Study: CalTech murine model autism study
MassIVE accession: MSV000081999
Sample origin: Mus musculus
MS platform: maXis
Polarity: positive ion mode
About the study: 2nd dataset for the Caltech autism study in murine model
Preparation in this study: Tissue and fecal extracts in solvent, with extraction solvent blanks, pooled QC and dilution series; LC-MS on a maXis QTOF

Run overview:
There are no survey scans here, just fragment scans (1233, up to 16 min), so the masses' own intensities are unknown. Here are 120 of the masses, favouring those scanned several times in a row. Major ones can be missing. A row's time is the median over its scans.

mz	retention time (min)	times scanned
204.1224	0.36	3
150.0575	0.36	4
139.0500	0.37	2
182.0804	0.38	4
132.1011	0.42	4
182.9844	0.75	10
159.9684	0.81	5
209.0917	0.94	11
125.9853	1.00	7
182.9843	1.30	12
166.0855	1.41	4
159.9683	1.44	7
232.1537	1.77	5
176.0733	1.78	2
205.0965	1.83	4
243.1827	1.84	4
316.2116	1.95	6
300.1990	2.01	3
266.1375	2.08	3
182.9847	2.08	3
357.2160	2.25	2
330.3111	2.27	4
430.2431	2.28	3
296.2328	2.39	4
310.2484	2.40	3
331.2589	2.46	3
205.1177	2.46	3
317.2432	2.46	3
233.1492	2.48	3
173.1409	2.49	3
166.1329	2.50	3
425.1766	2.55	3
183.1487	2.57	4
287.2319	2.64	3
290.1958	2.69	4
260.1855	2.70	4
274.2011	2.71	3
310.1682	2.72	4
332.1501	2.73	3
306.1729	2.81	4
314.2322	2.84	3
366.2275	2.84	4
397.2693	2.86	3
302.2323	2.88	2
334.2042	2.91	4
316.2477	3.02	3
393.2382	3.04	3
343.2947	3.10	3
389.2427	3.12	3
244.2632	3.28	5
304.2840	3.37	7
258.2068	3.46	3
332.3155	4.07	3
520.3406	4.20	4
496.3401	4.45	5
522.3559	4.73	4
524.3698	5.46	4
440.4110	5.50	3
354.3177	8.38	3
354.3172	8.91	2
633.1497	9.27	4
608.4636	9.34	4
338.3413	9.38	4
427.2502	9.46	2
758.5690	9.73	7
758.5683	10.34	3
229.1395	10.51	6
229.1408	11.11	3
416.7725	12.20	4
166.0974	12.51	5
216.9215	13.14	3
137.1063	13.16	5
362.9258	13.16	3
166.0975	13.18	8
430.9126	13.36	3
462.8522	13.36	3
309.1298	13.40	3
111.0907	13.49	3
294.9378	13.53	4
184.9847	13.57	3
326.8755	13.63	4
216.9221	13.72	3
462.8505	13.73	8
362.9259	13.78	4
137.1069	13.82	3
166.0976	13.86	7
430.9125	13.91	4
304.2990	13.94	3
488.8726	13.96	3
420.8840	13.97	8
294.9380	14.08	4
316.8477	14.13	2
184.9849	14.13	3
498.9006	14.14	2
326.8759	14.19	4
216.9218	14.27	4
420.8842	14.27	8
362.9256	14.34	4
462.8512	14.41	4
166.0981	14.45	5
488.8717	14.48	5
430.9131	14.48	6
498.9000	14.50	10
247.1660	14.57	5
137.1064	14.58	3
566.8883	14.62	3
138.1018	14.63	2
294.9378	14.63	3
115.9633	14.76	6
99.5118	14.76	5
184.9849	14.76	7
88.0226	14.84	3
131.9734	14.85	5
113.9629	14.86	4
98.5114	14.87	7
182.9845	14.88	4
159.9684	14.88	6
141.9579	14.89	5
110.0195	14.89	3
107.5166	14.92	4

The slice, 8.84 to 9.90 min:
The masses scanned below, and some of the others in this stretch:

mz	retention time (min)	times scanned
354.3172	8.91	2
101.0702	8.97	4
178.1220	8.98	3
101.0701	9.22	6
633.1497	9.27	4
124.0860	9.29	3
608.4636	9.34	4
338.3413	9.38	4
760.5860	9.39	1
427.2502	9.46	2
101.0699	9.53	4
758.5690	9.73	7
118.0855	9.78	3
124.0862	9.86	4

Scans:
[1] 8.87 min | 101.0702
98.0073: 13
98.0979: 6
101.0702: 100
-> Ion formula C4H9N2O+; adduct and structure open. This scan alone may not settle the call.

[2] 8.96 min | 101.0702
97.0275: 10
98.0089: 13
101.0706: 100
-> Tentative composition C4H9N2O+. This scan alone may not settle the call.

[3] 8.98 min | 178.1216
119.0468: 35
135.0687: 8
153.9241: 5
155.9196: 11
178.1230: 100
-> Tentative composition C11H16NO+.

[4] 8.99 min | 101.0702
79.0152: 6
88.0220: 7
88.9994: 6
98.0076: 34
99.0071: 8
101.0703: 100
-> Tentative composition C4H9N2O+. This scan alone may not settle the call.

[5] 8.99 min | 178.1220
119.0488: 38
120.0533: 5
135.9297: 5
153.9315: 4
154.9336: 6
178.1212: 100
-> Ion formula C11H16NO+; adduct and structure open. Estimated probability 0.98.
Peak assignments:
- 119.0488: C8H7O+
- 178.1212: precursor

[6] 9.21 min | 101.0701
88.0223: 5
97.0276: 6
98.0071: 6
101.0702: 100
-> Tentative composition C4H9N2O+. This scan alone may not settle the call.

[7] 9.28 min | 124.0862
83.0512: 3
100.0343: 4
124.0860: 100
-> Ion formula C6H10N3+; adduct and structure open. This scan alone may not settle the call.

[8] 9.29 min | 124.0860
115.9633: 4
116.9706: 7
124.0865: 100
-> Tentative composition C6H10N3+. This scan alone may not settle the call.

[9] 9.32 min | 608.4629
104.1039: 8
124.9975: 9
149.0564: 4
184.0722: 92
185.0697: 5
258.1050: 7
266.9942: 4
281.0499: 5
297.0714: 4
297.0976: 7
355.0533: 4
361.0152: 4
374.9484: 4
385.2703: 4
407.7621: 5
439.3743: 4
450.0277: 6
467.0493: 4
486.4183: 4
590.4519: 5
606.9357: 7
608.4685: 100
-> A weak lead: LPC 24:0, C32H66NO7P, [M+H]+. Estimated probability 0.52.
Peak assignments:
- 184.0722: C5H15NO4P+
- 385.2703: C18H42O6P+
- 439.3743: C27H51O4+
- 590.4519: C32H65NO6P+
- 608.4685: precursor

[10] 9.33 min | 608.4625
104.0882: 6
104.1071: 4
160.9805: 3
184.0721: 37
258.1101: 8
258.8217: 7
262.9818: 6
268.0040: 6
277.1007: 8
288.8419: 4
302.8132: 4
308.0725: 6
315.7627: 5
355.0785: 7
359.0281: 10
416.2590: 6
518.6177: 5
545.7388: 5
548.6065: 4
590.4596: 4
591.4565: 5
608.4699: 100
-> lysophosphatidylcholine; LPC 24:0; C32H66NO7P; [M+H]+.
Peak assignments:
- 104.1071: C5H14NO+
- 184.0721: C5H15NO4P+
- 608.4699: precursor

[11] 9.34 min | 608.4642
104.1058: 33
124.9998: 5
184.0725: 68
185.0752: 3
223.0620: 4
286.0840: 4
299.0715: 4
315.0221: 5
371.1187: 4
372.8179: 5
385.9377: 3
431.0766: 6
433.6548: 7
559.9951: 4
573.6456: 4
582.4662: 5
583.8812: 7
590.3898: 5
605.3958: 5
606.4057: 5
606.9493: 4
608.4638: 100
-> Level 3: LPC 24:0 | C32H66NO7P | [M+H]+.
Peak assignments:
- 104.1058: C5H14NO+
- 124.9998: C2H6O4P+
- 184.0725: C5H15NO4P+
- 608.4638: precursor

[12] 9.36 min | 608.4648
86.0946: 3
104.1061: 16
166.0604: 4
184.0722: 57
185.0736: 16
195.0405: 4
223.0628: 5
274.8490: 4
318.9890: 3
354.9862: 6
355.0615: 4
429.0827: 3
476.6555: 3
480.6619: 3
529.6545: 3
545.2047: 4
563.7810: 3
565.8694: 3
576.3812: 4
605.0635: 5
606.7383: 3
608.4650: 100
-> Lipid: LPC 24:0 (C32H66NO7P, [M+H]+). Branching and the place of the chain on the backbone are not determined.
Peak assignments:
- 104.1061: C5H14NO+
- 184.0722: C5H15NO4P+
- 195.0405: C6H12O5P+
- 608.4650: precursor

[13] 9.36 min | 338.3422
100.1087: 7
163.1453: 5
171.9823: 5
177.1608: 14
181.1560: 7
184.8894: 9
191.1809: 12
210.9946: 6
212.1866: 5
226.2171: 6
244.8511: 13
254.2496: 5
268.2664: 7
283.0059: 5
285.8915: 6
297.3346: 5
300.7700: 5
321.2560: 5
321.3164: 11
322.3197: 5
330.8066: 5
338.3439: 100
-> Ion formula C22H44NO+; adduct and structure open. This scan alone may not settle the call.

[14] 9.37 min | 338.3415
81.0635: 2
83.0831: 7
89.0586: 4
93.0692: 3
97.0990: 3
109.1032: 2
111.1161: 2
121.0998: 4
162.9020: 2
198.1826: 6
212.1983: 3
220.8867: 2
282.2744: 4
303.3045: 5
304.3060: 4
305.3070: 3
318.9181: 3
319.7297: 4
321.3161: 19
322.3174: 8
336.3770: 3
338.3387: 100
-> Probably FA 22:1 amide, C22H43NO, as [M+H]+.

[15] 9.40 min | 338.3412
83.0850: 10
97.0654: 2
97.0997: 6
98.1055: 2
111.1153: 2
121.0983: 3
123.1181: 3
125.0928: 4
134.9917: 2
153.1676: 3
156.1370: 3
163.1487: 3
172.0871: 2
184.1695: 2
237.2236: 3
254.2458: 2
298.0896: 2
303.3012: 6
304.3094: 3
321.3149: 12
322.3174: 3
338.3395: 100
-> Probably FA 22:1 amide, C22H43NO, as [M+H]+.

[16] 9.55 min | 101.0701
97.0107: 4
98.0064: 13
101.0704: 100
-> Tentative composition C4H9N2O+. This scan alone may not settle the call.

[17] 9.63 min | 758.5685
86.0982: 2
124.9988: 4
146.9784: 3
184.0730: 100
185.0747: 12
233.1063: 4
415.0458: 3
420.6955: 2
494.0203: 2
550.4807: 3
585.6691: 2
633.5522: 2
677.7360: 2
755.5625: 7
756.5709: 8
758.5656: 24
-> A weak lead: PC 34:2, C42H80NO8P, [M+H]+. Estimated probability 0.51.
Peak assignments:
- 124.9988: C2H6O4P+
- 184.0730: C5H15NO4P+
- 758.5656: precursor

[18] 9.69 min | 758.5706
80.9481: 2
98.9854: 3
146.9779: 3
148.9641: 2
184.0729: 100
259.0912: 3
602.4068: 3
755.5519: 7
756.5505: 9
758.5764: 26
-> Lipid PC 34:2 (C42H80NO8P, [M+H]+); chains and positions are not fixed. Estimated probability 0.91.
Peak assignments:
- 184.0729: C5H15NO4P+
- 758.5764: precursor

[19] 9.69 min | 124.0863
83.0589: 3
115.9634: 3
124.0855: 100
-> Tentative composition C6H10N3+. This scan alone may not settle the call. Estimated probability 0.76.
Peak assignments:
- 83.0589: C4H7N2+
- 124.0855: precursor

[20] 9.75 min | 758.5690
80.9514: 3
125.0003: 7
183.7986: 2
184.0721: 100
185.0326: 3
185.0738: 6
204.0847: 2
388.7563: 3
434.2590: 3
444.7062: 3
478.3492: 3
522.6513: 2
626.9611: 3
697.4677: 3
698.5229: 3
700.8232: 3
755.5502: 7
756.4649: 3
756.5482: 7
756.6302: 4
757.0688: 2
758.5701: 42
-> Fragments are those of a phosphatidylcholine. Mass fits PC 34:2, C42H80NO8P, as [M+H]+.
Peak assignments:
- 125.0003: C2H6O4P+
- 184.0721: C5H15NO4P+
- 758.5701: precursor

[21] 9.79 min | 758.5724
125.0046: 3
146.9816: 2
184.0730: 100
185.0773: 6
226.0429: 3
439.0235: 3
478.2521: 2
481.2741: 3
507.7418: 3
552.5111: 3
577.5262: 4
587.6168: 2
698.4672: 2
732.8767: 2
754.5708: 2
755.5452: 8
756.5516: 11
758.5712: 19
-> Lipid PC 34:2 (C42H80NO8P, [M+H]+); chains and positions are not fixed. Estimated probability 0.90.
Peak assignments:
- 184.0730: C5H15NO4P+
- 758.5712: precursor

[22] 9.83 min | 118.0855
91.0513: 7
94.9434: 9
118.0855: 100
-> Tentative composition C5H12NO2+. This scan alone may not settle the call.

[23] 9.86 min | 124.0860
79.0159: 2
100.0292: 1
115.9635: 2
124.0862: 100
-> Ion formula C6H10N3+; adduct and structure open. This scan alone may not settle the call.

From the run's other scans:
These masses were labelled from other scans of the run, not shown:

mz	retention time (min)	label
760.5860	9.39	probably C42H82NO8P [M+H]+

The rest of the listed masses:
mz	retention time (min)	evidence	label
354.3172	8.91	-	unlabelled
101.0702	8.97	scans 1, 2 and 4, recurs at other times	probably C4H9N2O+ (perhaps background, or a peak's tail)
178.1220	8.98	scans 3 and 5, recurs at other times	tentatively C11H16NO+ (perhaps background, or a peak's tail)
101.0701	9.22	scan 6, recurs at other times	tentatively C4H9N2O+ (perhaps background, or a peak's tail)
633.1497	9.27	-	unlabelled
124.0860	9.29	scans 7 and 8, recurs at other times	probably C6H10N3+ (perhaps background, or a peak's tail)
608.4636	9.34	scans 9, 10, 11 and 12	LPC 24:0, C32H66NO7P [M+H]+
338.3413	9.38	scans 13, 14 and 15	likely FA 22:1 amide, C22H43NO [M+H]+, usually a lab contaminant
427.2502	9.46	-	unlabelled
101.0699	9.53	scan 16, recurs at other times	tentatively C4H9N2O+ (perhaps background, or a peak's tail)
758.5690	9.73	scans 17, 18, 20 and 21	PC 34:2, C42H80NO8P [M+H]+
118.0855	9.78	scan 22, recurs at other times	tentatively C5H12NO2+ (perhaps background, or a peak's tail)
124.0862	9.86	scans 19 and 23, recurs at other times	tentatively C6H10N3+ (perhaps background, or a peak's tail)